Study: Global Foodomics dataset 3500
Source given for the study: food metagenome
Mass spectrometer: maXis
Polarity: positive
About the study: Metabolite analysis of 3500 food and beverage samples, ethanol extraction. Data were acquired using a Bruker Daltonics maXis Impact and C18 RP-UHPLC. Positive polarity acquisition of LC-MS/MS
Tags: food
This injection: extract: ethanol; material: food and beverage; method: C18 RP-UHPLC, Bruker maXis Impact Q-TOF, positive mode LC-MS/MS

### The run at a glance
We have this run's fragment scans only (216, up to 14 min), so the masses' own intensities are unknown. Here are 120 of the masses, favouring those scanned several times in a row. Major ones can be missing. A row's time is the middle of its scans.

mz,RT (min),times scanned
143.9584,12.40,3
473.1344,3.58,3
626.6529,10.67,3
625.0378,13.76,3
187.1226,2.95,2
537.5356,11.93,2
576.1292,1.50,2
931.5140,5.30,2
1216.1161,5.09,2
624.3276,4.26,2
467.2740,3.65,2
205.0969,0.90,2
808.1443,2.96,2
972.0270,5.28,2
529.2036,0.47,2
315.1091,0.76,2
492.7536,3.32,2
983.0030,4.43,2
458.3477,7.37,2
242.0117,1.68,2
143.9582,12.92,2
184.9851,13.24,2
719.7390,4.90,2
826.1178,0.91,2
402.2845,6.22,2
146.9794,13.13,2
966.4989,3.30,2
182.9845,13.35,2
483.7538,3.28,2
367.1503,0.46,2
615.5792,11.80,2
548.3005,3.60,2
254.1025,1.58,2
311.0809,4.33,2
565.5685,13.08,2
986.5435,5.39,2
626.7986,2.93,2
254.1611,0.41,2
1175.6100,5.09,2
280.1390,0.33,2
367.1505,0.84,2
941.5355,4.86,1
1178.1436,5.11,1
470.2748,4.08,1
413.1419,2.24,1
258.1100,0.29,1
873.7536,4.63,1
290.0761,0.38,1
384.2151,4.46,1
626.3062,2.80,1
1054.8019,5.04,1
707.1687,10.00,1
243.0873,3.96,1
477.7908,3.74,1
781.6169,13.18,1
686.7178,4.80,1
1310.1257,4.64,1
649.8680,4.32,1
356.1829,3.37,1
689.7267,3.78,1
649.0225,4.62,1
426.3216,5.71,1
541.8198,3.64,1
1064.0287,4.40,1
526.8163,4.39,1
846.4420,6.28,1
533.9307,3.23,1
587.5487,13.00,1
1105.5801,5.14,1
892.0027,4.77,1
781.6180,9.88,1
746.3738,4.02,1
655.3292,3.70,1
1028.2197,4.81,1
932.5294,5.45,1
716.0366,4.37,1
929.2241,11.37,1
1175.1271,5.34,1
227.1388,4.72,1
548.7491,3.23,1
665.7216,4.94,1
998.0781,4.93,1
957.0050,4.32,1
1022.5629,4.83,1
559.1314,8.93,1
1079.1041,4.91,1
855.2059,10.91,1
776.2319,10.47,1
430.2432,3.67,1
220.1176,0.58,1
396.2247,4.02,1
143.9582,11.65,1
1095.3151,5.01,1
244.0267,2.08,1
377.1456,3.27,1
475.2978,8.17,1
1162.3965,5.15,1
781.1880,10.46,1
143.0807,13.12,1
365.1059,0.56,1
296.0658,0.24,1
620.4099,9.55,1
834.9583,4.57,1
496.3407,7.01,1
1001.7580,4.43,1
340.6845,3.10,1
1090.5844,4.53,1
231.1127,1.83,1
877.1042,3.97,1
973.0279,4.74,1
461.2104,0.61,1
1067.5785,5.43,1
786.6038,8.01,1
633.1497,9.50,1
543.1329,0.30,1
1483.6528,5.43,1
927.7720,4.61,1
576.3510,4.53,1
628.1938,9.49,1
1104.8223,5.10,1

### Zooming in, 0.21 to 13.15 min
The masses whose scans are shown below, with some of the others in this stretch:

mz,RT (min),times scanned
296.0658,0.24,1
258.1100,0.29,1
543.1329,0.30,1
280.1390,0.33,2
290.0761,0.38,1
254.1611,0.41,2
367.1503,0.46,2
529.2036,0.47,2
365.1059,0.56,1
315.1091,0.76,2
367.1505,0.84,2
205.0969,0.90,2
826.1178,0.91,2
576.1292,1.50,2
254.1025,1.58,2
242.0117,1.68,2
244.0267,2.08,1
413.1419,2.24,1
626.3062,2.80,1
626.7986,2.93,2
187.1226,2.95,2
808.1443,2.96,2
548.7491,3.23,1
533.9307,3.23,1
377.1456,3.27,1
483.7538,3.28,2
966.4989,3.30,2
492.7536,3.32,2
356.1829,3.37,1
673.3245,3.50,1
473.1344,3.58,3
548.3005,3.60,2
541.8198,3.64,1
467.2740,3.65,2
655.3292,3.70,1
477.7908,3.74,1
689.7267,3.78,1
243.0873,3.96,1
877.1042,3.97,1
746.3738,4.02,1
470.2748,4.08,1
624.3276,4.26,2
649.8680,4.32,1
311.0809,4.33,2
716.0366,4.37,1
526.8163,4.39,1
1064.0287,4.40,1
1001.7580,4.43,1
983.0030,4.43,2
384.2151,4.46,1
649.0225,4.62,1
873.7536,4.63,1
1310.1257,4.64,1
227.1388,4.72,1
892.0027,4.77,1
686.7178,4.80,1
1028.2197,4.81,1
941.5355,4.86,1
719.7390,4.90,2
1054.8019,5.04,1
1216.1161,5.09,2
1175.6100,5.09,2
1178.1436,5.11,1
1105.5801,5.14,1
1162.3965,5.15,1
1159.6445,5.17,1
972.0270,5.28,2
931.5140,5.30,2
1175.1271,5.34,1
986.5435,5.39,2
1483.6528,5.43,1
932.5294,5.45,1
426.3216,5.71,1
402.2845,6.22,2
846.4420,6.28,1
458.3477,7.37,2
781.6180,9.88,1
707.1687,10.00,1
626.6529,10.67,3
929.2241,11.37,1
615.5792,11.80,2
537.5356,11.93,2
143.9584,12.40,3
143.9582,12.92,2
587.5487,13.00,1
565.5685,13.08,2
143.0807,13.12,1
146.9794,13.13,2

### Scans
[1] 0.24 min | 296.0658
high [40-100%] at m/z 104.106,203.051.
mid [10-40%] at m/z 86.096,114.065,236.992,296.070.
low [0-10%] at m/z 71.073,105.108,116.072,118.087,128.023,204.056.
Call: Likely Glycero-3-phosphocholine, C[N+](C)(C)CCOP(=O)([O-])OCC(O)CO (C8H20NO6P, [M+K]+). (p = 0.84).
Possible structures for C8H20NO6P [M+K]+ (probability): Glycero-3-phosphocholine, C[N+](C)(C)CCOP(=O)([O-])OCC(O)CO 0.84; something else 0.16
Assigned peaks: 86.096 = C5H12N+; 104.106 = C5H14NO+ choline; 236.992 = C5H11KO6P+ loss of C3H9N

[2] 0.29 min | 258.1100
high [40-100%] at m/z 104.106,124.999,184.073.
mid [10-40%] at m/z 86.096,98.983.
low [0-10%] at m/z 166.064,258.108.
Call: Comes out with scan 1, and together they fit one molecule, C8H20NO6P, as [M+K]+ there and [M+H]+ here. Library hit: Glycero-3-phosphocholine; C8H20NO6P; [M+H]+; C[N+](C)(C)CCOP(=O)([O-])OCC(O)CO.
Assigned peaks: 86.096 = C5H12N+; 98.983 = H4O4P+; 104.106 = C5H14NO+ choline; 124.999 = C2H6O4P+; 184.073 = C5H15NO4P+ phosphocholine head group; 258.108 = precursor

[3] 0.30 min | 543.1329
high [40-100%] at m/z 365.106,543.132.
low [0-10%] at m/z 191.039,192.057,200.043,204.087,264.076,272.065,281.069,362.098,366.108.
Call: C21H28NaO15+; most likely C21H28O15 as [M+Na]+. No structure assigned. This scan alone may not settle the call. (p = 0.84)

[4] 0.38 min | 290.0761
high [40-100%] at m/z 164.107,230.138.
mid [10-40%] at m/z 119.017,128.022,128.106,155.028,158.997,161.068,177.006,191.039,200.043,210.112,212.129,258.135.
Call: Neutral losses: C6H10O5 to 128.022.

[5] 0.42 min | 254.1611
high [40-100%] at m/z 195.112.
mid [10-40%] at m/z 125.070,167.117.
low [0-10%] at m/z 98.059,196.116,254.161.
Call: Tentatively Verpacamide A, NC(N)=NCCCC1NC(=O)C2CCCN2C1=O or a related isomer (C11H19N5O2, [M+H]+). (p = 0.68).
Assigned peaks: 98.059 = C5H8NO+; 125.070 = C6H9N2O+; 167.117 = C9H15N2O+ loss of C2H5N3O; 195.112 = C10H15N2O2+ loss of CH5N3; 254.161 = precursor

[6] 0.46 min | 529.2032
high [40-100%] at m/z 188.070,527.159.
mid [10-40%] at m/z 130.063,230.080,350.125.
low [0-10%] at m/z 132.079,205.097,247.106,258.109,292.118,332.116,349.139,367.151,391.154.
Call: C23H33N2O12+; most likely C23H32N2O12 as [M+H]+. No structure assigned.

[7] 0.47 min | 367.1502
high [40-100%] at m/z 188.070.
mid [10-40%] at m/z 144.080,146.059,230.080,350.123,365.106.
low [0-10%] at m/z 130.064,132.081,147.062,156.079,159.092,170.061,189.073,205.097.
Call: C17H23N2O7+; most likely C17H22N2O7 as [M+H]+. No structure assigned. (p = 0.97).
Possible structures for C17H22N2O7 [M+H]+ (probability): Tryptophan 2-C-mannoside, NC(Cc1c(C2OC(CO)C(O)C(O)C2O)[nH]c2ccccc12)C(=O)O 0.29; 1-beta-D-Glucopyranosyl-L-tryptophan, NC(Cc1cn(C2OC(CO)C(O)C(O)C2O)c2ccccc12)C(=O)O 0.09; NC(Cc1c[nH]c2ccccc12)C(=O)OC1C(O)OC(CO)C(O)C1O 0.04; something else 0.58
Assigned peaks: 130.064 = C9H8N+; 132.081 = C9H10N+; 144.080 = C10H10N+; 146.059 = C9H8NO+; 159.092 = C10H11N2+; 188.070 = C11H10NO2+; 205.097 = C11H13N2O2+; 230.080 = C13H12NO3+; 350.123 = C17H20NO7+ loss of NH3

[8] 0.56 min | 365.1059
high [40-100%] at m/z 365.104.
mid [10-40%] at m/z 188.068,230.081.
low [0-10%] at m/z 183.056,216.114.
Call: C12H22NaO11+; most likely C12H22O11 as [M+Na]+. No structure assigned. This scan alone may not settle the call. (p = 0.74)

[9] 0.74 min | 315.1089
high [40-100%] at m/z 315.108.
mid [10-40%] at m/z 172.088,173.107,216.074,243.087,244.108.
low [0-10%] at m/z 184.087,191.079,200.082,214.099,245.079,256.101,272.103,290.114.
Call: Tentatively Cc1cc2nc3c(=O)[nH]c(=O)nc-3n(CCC(=O)O)c2cc1C (C15H14N4O4, [M+H]+). (p = 0.56).
Possible structures for C15H14N4O4 [M+H]+ (probability): Cc1cc2nc3c(=O)[nH]c(=O)nc-3n(CCC(=O)O)c2cc1C 0.56; Cc1cc2nc3c(=O)[nH]c(=O)nc-3n(CC(O)C=O)c2cc1C 0.19; something else 0.25
Assigned peaks: 172.088 = C12H12O+•; 173.107 = C11H13N2+; 184.087 = C13H12O+•; 200.082 = C13H12O2+•; 243.087 = C12H11N4O2+ loss of C3H4O2; 244.108 = C13H14N3O2+ loss of C2HNO2; 272.103 = C14H14N3O3+ loss of HNCO; 315.108 = precursor

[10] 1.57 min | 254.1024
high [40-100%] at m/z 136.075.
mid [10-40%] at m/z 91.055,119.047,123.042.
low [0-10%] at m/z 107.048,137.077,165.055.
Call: Tentatively N-Lactoyl-tyrosine (N-Lac-Tyr), CC(O)C(=O)NC(Cc1ccc(O)cc1)C(=O)O (C12H15NO5, [M+H]+). (p = 0.67).
Possible structures for C12H15NO5 [M+H]+ (probability): N-Lactoyl-tyrosine (N-Lac-Tyr), CC(O)C(=O)NC(Cc1ccc(O)cc1)C(=O)O 0.67; something else 0.33
Assigned peaks: 107.048 = C7H7O+; 136.075 = C8H10NO+; 165.055 = C9H9O3+ loss of C3H7NO2

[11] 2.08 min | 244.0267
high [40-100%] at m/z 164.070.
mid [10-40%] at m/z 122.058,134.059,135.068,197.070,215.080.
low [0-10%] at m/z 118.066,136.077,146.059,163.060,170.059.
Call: Neutral losses: SO3 to 164.070. Ranked ion formulas (unconfirmed): C9H10NO5S+ 0.44.

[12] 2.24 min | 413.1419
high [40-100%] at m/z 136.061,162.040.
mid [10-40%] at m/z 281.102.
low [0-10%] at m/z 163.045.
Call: Likely N6-Threonylcarbamoyladenosine, CC(O)C(NC(=O)Nc1ncnc2c1ncn2C1OC(CO)C(O)C1O)C(=O)O (C15H20N6O8, [M+H]+). (p = 0.75).
Possible structures for C15H20N6O8 [M+H]+ (probability): N6-Threonylcarbamoyladenosine, CC(O)C(NC(=O)Nc1ncnc2c1ncn2C1OC(CO)C(O)C1O)C(=O)O 0.75; something else 0.25
Assigned peaks: 136.061 = C5H6N5+ protonated adenine

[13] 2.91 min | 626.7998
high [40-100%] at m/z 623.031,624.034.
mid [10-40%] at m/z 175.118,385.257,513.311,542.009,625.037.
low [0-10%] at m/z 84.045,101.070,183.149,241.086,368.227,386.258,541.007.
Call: Fragments with one fitting formula: 101.070 C4H9N2O+, 84.045 C4H6NO+.

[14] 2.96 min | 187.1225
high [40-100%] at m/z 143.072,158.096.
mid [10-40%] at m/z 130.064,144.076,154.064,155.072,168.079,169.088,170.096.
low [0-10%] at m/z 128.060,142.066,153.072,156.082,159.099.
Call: Tentatively Tetrahydroharman, CC1NCCc2c1[nH]c1ccccc21 (C12H14N2, [M+H]+). (p = 0.63).
Possible structures for C12H14N2 [M+H]+ (probability): Tetrahydroharman, CC1NCCc2c1[nH]c1ccccc21 0.63; 1-methyl-2,3,4,5-tetrahydro-1H-pyrido[4,3-b]indole, CC1NCCc2[nH]c3ccccc3c21 0.06; something else 0.31
Assigned peaks: 130.064 = C9H8N+ loss of C3H7N; 143.072 = C10H9N+•; 155.072 = C11H9N+•; 158.096 = C11H12N+ loss of CH3N; 169.088 = C12H11N+•; 170.096 = C12H12N+ loss of NH3

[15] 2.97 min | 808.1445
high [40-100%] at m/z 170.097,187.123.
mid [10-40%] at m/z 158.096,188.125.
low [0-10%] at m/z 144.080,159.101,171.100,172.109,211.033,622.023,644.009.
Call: Fragments with one fitting formula: 158.096 C11H12N+, 144.080 C10H10N+.

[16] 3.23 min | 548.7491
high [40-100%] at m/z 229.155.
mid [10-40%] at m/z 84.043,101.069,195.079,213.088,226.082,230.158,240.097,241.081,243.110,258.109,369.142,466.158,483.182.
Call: Unassigned.

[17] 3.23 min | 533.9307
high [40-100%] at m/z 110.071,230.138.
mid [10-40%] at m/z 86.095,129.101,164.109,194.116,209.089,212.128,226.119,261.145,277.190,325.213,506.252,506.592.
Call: Fragments with one fitting formula: 86.095 C5H12N+.

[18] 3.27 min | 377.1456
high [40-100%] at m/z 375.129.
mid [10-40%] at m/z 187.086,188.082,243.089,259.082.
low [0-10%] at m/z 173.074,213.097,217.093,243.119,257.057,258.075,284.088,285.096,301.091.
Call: Ion formula C17H21N4O6+; adduct and structure open.

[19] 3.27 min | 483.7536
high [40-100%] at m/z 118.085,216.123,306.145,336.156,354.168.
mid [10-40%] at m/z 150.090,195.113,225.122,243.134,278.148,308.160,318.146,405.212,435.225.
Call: Fragments with one fitting formula: 118.085 C5H12NO2+.

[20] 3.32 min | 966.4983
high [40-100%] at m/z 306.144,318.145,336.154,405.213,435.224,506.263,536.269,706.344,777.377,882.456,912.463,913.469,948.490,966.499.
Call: Neutral losses: 3 H2O to 912.463.

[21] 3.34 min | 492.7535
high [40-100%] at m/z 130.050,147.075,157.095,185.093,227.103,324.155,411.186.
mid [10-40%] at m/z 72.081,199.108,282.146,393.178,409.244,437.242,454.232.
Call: Fragments with one fitting formula: 147.075 C5H11N2O3+, 130.050 C5H8NO3+, 72.081 C4H10N+.

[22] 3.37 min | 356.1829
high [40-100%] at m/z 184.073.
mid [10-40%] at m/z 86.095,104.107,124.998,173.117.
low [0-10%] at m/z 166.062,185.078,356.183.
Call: Likely the lipid LPC 6:0 (C14H30NO7P, [M+H]+). (p = 0.75).
Assigned peaks: 86.095 = C5H12N+; 104.107 = C5H14NO+; 124.998 = C2H6O4P+; 166.062 = C5H13NO3P+; 173.117 = C9H17O3+; 184.073 = C5H15NO4P+; 356.183 = precursor

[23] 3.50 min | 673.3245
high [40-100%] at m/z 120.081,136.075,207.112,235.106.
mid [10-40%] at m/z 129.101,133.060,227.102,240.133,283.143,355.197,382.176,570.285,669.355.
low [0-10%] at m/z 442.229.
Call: Fragments with one fitting formula: 120.081 C8H10N+.

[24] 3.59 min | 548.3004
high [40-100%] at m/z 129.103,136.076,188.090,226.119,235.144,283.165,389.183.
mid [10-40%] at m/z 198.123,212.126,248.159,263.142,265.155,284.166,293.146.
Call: Fragments with one fitting formula: 136.076 C8H10NO+, 129.103 C6H13N2O+.

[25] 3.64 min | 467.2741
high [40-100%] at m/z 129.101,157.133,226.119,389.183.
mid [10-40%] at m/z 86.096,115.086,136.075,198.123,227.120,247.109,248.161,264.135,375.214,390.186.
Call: Fragments with one fitting formula: 157.133 C8H17N2O+, 115.086 C5H11N2O+, 86.096 C5H12N+.

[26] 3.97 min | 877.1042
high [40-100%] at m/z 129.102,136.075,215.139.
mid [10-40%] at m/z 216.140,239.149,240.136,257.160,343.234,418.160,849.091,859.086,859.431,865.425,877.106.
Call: Neutral losses: H2O to 859.086. Fragments with one fitting formula: 129.102 C6H13N2O+.

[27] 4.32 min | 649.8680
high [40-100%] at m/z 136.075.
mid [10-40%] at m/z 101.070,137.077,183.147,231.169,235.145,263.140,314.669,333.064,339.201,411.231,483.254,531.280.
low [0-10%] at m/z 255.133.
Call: Fragments with one fitting formula: 101.070 C4H9N2O+.

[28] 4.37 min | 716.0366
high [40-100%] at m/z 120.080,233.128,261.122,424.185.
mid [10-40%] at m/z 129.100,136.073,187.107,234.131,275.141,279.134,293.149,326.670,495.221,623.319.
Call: Fragments with one fitting formula: 120.080 C8H10N+.

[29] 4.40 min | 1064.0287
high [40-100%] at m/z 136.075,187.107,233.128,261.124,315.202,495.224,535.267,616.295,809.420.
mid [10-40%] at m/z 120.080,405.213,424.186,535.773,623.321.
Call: Fragments with one fitting formula: 120.080 C8H10N+.

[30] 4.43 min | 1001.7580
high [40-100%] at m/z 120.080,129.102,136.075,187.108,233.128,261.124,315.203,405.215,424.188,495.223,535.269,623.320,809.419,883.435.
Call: Fragments with one fitting formula: 129.102 C6H13N2O+, 120.080 C8H10N+.

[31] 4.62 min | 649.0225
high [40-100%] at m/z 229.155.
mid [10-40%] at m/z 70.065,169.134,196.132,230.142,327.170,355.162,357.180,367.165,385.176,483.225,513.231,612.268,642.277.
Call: Fragments with one fitting formula: 169.134 C9H17N2O+, 70.065 C4H8N+.

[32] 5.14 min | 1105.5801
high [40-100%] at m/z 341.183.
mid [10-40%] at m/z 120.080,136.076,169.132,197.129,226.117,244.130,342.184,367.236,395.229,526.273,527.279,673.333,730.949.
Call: Fragments with one fitting formula: 136.076 C8H10NO+, 120.080 C8H10N+.

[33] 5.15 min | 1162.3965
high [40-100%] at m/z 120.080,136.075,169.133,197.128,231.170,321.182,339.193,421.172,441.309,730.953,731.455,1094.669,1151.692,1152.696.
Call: Fragments with one fitting formula: 169.133 C9H17N2O+, 120.080 C8H10N+.

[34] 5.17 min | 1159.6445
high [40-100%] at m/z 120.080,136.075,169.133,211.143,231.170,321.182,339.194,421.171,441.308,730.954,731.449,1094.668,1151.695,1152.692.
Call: Fragments with one fitting formula: 169.133 C9H17N2O+, 136.075 C8H10NO+, 120.080 C8H10N+.

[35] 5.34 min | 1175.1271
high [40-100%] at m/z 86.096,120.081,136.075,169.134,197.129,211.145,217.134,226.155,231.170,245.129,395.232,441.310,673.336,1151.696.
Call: Fragments with one fitting formula: 169.134 C9H17N2O+, 120.081 C8H10N+, 86.096 C5H12N+.

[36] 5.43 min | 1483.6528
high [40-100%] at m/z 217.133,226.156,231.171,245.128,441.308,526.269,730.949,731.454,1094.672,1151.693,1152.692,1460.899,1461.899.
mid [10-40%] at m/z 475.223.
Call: Not annotated.

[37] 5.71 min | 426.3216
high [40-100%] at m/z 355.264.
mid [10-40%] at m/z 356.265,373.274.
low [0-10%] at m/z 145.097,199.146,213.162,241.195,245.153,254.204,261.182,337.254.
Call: Ion formula C24H44NO5+; adduct and structure open. This scan alone may not settle the call.

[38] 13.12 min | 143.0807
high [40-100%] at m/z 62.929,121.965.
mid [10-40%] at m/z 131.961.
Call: Tentative composition C6H11N2O2+. Some main peaks are unassigned, so the spectrum may be mixed.

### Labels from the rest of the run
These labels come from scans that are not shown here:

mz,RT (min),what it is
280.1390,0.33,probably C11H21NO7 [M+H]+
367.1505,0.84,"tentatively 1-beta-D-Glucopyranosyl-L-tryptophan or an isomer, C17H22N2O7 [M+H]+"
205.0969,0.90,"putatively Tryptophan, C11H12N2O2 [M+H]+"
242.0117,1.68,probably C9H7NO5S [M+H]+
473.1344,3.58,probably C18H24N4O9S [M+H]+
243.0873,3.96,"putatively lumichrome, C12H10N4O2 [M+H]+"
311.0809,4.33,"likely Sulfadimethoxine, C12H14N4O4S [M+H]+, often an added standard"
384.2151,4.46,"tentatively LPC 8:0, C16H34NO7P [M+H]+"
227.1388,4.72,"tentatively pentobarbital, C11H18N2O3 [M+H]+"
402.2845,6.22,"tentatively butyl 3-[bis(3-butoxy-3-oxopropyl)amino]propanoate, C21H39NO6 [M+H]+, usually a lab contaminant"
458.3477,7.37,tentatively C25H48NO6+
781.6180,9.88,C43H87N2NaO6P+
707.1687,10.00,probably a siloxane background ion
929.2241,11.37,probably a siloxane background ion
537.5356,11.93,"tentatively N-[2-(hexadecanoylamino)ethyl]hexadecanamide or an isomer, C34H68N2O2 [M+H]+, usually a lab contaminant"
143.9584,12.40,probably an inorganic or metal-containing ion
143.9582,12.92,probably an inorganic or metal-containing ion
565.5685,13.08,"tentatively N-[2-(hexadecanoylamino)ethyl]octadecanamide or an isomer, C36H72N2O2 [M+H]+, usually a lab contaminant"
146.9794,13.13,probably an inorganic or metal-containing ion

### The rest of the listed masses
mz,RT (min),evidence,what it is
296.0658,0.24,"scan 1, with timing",probably [M+K]+ of the molecule that gives 258.1100 (putatively Glycero-3-phosphocholine)
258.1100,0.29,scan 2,"putatively Glycero-3-phosphocholine, C8H20NO6P [M+H]+"
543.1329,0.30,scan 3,probably C21H28O15 [M+Na]+
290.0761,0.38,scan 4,unlabelled
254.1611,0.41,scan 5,"tentatively Verpacamide A or an isomer, C11H19N5O2 [M+H]+"
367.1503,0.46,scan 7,probably C17H22N2O7 [M+H]+
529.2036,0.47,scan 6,probably C23H32N2O12 [M+H]+
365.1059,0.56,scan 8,probably C12H22O11 [M+Na]+
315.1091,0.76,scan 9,"tentatively Cc1cc2nc3c(=O)[nH]c(=O)nc-3n(CCC(=O)O)c2cc1C, C15H14N4O4 [M+H]+"
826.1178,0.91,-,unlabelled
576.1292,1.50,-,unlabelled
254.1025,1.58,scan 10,"tentatively N-Lactoyl-tyrosine (N-Lac-Tyr), C12H15NO5 [M+H]+"
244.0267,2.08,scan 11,unlabelled
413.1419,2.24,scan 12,"likely N6-Threonylcarbamoyladenosine, C15H20N6O8 [M+H]+"
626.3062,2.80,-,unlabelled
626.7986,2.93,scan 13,unlabelled
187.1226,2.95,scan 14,"tentatively Tetrahydroharman, C12H14N2 [M+H]+"
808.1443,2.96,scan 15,unlabelled
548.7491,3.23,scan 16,unlabelled
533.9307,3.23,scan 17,unlabelled
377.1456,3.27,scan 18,probably C17H21N4O6+
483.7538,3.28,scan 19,unlabelled
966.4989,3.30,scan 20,unlabelled
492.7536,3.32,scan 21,unlabelled
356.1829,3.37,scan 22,"likely LPC 6:0, C14H30NO7P [M+H]+"
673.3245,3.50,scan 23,unlabelled
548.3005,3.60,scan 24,unlabelled
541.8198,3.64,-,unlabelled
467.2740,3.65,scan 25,unlabelled
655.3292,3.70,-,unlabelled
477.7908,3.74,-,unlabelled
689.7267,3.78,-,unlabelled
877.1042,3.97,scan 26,unlabelled
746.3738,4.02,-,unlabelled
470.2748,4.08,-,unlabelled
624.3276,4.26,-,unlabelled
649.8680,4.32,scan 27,unlabelled
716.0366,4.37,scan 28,unlabelled
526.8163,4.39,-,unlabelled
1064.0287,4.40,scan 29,unlabelled
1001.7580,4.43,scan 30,unlabelled
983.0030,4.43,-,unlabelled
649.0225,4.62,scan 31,unlabelled
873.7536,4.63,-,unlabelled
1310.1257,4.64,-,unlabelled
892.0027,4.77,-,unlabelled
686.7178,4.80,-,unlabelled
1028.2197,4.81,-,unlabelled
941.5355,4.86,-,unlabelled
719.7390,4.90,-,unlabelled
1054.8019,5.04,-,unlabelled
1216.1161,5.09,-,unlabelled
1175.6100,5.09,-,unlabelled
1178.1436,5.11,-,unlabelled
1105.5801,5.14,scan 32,unlabelled
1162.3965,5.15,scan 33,unlabelled
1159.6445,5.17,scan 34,unlabelled
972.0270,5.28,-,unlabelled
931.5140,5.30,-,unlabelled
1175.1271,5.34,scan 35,unlabelled
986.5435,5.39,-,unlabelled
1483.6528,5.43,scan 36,unlabelled
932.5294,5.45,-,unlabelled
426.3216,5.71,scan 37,probably C24H44NO5+
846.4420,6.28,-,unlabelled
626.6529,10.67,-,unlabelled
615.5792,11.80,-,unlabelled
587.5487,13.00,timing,"probably [M+Na]+ of the molecule that gives 565.5685 (tentatively N-[2-(hexadecanoylamino)ethyl]octadecanamide or an isomer), usually a lab contaminant"
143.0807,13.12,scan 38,tentatively C6H11N2O2+ (the spectrum may be mixed)

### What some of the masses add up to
- At 0.29 min, 2 masses probably come from one molecule, putatively Glycero-3-phosphocholine (C8H20NO6P): 258.1100 [M+H]+ and 296.0658 [M+K]+.
- At 13.08 min, 2 masses probably come from one molecule, tentatively N-[2-(hexadecanoylamino)ethyl]octadecanamide or an isomer (C36H72N2O2), usually a lab contaminant: 565.5685 [M+H]+ and 587.5487 [M+Na]+.